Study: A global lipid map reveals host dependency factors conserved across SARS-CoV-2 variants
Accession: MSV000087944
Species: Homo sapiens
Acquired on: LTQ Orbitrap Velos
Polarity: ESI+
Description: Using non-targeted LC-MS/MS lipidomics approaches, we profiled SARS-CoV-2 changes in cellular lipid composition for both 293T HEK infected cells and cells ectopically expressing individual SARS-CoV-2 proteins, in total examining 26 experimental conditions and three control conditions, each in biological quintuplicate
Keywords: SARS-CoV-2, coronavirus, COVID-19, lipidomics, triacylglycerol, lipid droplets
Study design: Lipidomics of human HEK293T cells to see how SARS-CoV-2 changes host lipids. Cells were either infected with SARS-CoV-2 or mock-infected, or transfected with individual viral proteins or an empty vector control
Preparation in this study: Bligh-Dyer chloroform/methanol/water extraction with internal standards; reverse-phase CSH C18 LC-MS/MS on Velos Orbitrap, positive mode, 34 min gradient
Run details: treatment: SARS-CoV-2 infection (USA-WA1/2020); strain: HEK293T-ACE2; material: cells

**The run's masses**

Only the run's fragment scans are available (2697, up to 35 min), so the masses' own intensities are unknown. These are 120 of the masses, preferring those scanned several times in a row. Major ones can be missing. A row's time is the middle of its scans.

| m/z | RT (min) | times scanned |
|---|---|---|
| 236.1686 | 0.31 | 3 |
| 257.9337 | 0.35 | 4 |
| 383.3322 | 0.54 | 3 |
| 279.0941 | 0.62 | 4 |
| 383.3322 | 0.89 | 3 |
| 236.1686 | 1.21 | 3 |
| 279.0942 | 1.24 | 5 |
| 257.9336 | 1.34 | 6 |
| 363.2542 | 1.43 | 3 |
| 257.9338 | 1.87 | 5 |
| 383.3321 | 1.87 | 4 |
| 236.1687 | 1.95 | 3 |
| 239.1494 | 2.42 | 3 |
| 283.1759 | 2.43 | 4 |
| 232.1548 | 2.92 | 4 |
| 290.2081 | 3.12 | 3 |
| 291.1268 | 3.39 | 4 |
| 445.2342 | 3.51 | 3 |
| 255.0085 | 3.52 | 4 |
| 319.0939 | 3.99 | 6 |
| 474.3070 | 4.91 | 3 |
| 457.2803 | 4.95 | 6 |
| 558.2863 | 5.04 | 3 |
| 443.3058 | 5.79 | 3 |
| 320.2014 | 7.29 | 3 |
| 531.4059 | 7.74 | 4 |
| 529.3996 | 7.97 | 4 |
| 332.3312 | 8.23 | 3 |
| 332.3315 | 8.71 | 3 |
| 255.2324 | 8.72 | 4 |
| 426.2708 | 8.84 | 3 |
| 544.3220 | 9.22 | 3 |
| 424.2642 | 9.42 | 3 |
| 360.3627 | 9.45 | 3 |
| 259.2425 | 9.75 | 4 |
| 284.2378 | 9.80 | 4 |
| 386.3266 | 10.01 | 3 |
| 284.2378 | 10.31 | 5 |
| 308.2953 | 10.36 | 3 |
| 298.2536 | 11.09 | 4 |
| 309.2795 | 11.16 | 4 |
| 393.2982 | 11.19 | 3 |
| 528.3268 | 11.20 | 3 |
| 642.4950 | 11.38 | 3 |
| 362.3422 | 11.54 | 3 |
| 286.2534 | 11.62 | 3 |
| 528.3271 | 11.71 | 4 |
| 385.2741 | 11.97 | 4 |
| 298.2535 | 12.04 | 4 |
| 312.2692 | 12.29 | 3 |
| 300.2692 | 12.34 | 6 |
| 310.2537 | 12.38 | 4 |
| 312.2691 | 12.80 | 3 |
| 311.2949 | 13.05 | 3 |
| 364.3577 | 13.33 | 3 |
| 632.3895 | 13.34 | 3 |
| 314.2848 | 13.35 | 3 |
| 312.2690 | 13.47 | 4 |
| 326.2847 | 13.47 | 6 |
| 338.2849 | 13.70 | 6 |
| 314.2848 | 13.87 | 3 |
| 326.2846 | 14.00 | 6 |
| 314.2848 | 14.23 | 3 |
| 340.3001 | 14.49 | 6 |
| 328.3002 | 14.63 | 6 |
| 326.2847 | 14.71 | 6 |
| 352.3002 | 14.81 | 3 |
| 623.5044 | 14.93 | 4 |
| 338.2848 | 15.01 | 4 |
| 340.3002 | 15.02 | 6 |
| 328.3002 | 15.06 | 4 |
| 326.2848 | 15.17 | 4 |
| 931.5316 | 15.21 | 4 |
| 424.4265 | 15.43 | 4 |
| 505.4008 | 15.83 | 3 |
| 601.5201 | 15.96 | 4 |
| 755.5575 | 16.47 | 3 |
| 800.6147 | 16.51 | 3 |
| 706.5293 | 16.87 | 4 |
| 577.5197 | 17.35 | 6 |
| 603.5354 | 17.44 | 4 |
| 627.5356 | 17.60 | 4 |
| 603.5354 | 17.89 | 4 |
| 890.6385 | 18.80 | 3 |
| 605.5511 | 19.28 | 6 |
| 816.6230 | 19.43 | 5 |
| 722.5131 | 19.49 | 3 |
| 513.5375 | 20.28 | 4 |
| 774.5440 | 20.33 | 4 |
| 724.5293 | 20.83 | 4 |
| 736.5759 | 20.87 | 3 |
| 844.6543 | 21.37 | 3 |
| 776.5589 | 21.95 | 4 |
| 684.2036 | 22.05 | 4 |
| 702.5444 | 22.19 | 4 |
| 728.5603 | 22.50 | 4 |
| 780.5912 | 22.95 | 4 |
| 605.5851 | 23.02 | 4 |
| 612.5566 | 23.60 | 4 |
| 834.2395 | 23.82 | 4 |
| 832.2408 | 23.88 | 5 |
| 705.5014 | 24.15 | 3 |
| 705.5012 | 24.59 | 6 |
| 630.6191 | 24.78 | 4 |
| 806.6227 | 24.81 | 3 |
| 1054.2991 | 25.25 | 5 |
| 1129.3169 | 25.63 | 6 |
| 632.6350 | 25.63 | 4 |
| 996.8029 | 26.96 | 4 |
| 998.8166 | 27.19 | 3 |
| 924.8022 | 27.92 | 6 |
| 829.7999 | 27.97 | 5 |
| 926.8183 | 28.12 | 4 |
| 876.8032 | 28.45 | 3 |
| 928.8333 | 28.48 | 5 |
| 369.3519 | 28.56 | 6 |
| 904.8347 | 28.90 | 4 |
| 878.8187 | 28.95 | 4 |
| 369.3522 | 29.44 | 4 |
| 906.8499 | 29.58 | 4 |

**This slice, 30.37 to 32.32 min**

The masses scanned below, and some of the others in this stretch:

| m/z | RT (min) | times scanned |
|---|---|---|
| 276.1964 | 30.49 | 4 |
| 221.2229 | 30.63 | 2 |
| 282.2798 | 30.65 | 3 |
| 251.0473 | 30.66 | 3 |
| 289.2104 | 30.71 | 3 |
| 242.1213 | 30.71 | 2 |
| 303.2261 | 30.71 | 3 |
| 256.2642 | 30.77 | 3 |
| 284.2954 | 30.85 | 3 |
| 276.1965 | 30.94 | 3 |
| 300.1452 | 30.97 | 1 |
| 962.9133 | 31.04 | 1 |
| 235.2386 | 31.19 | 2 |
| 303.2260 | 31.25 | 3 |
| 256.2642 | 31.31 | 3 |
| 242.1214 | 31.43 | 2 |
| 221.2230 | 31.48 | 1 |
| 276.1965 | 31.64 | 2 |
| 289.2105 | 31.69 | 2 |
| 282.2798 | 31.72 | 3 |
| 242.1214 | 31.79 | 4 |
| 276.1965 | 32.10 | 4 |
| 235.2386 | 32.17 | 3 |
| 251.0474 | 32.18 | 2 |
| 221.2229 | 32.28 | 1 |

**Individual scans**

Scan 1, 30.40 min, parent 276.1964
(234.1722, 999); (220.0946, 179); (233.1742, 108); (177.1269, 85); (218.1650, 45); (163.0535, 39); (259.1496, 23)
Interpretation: The ion is C17H26NO2+. This scan alone may not settle the call. Much of the strong signal is not assigned to this ion.

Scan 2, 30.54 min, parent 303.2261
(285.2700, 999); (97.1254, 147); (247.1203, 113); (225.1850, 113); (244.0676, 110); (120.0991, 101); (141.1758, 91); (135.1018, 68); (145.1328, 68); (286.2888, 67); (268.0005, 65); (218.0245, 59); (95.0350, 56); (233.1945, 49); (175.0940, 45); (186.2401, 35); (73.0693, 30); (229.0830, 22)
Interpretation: Low-mass fragments fit 135.1018 C6H15O3+, 95.0350 C3H3N4+. Formula: undetermined. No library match.

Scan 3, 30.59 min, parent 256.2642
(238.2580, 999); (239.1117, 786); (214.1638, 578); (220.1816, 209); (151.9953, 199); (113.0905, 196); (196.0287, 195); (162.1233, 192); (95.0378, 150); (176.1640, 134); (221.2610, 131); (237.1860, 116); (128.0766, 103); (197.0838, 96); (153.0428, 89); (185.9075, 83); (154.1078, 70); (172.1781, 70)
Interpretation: Best ion formula, uncertain: C16H34NO+. This scan alone may not settle the call. Much of the strong signal is not assigned to this ion.

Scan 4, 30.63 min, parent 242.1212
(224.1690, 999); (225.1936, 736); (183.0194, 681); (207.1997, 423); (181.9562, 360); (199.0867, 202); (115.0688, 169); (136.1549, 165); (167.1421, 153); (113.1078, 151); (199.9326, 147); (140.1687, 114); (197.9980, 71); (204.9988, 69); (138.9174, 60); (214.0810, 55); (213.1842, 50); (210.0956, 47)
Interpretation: Best ion formula, uncertain: C12H20NO2S+. This scan alone may not settle the call. Much of the strong signal is not assigned to this ion.

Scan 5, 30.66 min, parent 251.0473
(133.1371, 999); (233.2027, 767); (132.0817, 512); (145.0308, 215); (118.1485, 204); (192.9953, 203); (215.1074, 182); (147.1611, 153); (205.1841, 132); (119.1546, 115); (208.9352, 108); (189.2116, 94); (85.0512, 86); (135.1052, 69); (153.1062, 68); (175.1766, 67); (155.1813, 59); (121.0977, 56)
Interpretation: Formula: undetermined. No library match.

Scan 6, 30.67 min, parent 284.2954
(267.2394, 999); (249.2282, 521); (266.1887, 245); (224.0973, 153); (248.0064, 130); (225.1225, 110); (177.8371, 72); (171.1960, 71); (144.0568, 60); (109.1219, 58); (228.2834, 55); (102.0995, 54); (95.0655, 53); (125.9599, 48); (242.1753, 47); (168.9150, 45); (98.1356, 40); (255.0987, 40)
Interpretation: Best ion formula, uncertain: C18H38NO+. Much of the strong signal is not assigned to this ion.

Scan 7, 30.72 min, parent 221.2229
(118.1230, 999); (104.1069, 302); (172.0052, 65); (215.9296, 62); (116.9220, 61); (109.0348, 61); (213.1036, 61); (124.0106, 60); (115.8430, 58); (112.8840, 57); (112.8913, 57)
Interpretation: Low-mass fragments fit 118.1230 C6H16NO+, 104.1069 C5H14NO+. Formula: undetermined. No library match.

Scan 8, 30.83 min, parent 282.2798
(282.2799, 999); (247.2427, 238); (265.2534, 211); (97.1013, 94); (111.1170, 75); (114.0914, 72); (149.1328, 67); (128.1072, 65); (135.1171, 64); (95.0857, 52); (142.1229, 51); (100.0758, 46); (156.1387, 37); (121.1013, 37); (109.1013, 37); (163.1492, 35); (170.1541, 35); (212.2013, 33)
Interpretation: A weak lead: FA 18:1 amide, C18H35NO, [M+H]+.
Annotated peaks: 95.0857 = C7H11+; 97.1013 = C7H13+; 100.0758 = C5H10NO+; 109.1013 = C8H13+; 111.1170 = C8H15+; 114.0914 = C6H12NO+; 121.1013 = C9H13+; 128.1072 = C7H14NO+; 135.1171 = C10H15+; 142.1229 = C8H16NO+; 149.1328 = C11H17+; 156.1387 = C9H18NO+; 170.1541 = C10H20NO+; 212.2013 = C13H26NO+; 247.2427 = C18H31+; 265.2534 = C18H33O+; 282.2799 = precursor

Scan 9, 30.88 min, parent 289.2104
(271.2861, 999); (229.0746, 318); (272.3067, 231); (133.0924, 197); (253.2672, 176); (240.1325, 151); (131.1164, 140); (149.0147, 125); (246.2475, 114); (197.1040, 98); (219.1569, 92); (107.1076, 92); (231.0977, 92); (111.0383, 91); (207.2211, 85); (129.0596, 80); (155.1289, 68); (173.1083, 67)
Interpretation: Low-mass fragments fit 155.1289 C7H15N4+. Formula: undetermined. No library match.

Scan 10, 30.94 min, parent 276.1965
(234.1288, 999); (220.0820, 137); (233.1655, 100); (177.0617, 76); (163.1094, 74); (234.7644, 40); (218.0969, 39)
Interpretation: Best ion formula, uncertain: C17H26NO2+. This scan alone may not settle the call. Much of the strong signal is not assigned to this ion.

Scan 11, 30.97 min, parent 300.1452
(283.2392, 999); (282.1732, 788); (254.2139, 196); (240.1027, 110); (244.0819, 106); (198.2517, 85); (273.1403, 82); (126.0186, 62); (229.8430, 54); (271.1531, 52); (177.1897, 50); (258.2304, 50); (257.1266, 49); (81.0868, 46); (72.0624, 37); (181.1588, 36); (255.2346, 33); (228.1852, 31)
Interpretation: Losses from the precursor: C4H8 to 244.0819. Low-mass fragments fit 126.0186 C5H4NO3+. Formula: undetermined. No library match.

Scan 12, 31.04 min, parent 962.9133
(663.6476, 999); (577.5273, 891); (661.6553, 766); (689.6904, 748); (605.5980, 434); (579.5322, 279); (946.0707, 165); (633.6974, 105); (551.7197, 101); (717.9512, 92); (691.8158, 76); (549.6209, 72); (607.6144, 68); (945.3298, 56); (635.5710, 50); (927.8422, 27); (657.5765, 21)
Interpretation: Best ion formula, uncertain: C61H120NO6+.

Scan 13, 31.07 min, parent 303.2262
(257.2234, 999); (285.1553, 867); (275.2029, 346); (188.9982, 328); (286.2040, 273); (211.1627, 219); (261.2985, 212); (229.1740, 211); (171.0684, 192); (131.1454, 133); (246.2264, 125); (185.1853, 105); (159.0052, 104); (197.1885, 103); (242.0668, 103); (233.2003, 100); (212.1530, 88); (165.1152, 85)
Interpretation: Best ion formula, uncertain: C13H32N2NaO4+. Another ion of the same compound would help confirm this. Much of the strong signal is not assigned to this ion.

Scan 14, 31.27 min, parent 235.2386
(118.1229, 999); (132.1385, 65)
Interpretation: Best ion formula, uncertain: C12H31N2O2+. This scan alone may not settle the call.
Annotated peaks: 118.1229 = C6H16NO+; 132.1385 = C7H18NO+

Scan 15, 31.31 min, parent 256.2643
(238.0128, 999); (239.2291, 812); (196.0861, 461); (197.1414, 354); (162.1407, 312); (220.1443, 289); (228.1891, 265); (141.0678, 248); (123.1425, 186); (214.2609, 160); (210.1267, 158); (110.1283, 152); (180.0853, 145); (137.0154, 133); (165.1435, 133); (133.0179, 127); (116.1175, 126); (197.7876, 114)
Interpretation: Best ion formula, uncertain: C16H34NO+. This scan alone may not settle the call. Much of the strong signal is not assigned to this ion.

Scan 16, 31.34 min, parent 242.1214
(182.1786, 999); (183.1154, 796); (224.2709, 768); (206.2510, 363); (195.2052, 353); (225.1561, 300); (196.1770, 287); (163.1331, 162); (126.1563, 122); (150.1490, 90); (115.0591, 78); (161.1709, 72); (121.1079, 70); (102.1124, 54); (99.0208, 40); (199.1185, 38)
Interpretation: Best ion formula, uncertain: C12H20NO2S+. This scan alone may not settle the call. Much of the strong signal is not assigned to this ion.

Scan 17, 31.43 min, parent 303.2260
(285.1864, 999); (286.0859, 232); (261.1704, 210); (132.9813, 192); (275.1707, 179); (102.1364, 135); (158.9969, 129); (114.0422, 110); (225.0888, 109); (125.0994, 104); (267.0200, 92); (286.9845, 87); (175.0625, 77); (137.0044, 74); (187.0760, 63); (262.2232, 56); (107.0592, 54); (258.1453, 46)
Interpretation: Best ion formula, uncertain: C13H32N2NaO4+. Another ion of the same compound would help confirm this. Much of the strong signal is not assigned to this ion.

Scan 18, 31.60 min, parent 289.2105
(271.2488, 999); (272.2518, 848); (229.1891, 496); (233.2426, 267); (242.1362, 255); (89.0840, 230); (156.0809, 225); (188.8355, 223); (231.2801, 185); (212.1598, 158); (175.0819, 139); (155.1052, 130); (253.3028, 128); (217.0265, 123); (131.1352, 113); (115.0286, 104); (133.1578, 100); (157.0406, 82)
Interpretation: Losses from the precursor: C2H4O2 to 229.1891. Formula: undetermined. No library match.

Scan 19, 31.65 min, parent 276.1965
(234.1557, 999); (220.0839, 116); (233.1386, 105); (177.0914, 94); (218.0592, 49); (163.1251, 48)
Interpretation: The ion is C17H26NO2+. This scan alone may not settle the call. Much of the strong signal is not assigned to this ion.

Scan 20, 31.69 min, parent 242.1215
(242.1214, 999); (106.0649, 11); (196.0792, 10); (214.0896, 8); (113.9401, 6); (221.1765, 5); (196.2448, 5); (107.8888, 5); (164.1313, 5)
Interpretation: Ion C12H20NO2S+, likely [M+H]+ of C12H19NO2S; structure open.
Annotated peaks: 106.0649 = C7H8N+; 196.0792 = C10H14NOS+; 214.0896 = C10H16NO2S+; 242.1214 = precursor

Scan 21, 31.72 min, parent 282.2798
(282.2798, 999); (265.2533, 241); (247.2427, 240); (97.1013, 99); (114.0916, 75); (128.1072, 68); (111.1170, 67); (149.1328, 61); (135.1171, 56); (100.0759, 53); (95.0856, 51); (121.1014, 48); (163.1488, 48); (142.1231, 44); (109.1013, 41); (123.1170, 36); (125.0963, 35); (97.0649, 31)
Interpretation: A weak lead: FA 18:1 amide, C18H35NO, [M+H]+.
Annotated peaks: 95.0856 = C7H11+; 97.0649 = C6H9O+; 97.1013 = C7H13+; 100.0759 = C5H10NO+; 109.1013 = C8H13+; 111.1170 = C8H15+; 114.0916 = C6H12NO+; 121.1014 = C9H13+; 123.1170 = C9H15+; 125.0963 = C8H13O+; 128.1072 = C7H14NO+; 135.1171 = C10H15+; 142.1231 = C8H16NO+; 149.1328 = C11H17+; 247.2427 = C18H31+; 265.2533 = C18H33O+; 282.2798 = precursor

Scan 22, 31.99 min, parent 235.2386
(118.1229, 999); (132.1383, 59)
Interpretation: Best ion formula, uncertain: C12H31N2O2+.
Annotated peaks: 118.1229 = C6H16NO+; 132.1383 = C7H18NO+

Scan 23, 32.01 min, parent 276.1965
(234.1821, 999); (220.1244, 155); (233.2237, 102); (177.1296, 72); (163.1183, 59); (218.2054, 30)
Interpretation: The ion is C17H26NO2+. This scan alone may not settle the call. Much of the strong signal is not assigned to this ion.

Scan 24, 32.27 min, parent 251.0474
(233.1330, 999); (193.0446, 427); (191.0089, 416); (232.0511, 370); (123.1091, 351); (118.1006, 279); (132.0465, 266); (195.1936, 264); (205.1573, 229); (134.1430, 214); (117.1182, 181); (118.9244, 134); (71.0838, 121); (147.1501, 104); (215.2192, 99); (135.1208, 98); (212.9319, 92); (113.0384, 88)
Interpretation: Low-mass fragments fit 113.0384 C9H5+. Formula: undetermined. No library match.

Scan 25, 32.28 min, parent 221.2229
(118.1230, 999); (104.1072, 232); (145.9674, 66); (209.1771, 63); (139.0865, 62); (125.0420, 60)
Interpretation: Low-mass fragments fit 118.1230 C6H16NO+, 104.1072 C5H14NO+. Formula: undetermined. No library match.

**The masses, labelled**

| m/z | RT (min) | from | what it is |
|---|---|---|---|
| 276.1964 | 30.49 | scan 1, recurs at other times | probably C17H26NO2+ (the spectrum may be mixed) (perhaps background, or a peak's tail) |
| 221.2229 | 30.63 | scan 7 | unassigned |
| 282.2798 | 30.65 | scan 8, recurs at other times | tentatively FA 18:1 amide, C18H35NO [M+H]+, usually a lab contaminant (perhaps background, or a peak's tail) |
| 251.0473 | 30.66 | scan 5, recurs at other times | unassigned (perhaps background, or a peak's tail) |
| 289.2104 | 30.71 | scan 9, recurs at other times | unassigned (perhaps background, or a peak's tail) |
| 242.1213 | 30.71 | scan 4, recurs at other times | tentatively C12H20NO2S+ (the spectrum may be mixed) (perhaps background, or a peak's tail) |
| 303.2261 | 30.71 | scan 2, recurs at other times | unassigned (perhaps background, or a peak's tail) |
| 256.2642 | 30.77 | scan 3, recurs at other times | tentatively C16H34NO+ (the spectrum may be mixed) (perhaps background, or a peak's tail) |
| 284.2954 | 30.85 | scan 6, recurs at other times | tentatively C18H38NO+ (the spectrum may be mixed) (perhaps background, or a peak's tail) |
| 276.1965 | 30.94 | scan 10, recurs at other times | tentatively C17H26NO2+ (the spectrum may be mixed) (perhaps background, or a peak's tail) |
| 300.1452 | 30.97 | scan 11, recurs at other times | unassigned (perhaps background, or a peak's tail) |
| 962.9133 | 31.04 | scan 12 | tentatively C61H120NO6+ |
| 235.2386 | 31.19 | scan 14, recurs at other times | tentatively C12H31N2O2+ (perhaps background, or a peak's tail) |
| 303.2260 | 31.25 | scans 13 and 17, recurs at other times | tentatively C13H32N2NaO4+ (the spectrum may be mixed) (perhaps background, or a peak's tail) |
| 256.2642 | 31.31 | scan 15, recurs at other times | tentatively C16H34NO+ (the spectrum may be mixed) (perhaps background, or a peak's tail) |
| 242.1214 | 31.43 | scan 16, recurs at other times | tentatively C12H20NO2S+ (the spectrum may be mixed) (perhaps background, or a peak's tail) |
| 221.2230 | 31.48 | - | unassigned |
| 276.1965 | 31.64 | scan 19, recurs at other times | probably C17H26NO2+ (the spectrum may be mixed) (perhaps background, or a peak's tail) |
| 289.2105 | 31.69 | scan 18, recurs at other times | unassigned (perhaps background, or a peak's tail) |
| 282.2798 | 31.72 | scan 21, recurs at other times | tentatively FA 18:1 amide, C18H35NO [M+H]+, usually a lab contaminant (perhaps background, or a peak's tail) |
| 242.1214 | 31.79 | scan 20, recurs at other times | probably C12H19NO2S [M+H]+ (perhaps background, or a peak's tail) |
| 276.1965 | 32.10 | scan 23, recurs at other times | probably C17H26NO2+ (the spectrum may be mixed) (perhaps background, or a peak's tail) |
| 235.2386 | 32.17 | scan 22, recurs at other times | tentatively C12H31N2O2+ (perhaps background, or a peak's tail) |
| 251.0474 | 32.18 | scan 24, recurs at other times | unassigned (perhaps background, or a peak's tail) |
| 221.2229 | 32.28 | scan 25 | unassigned |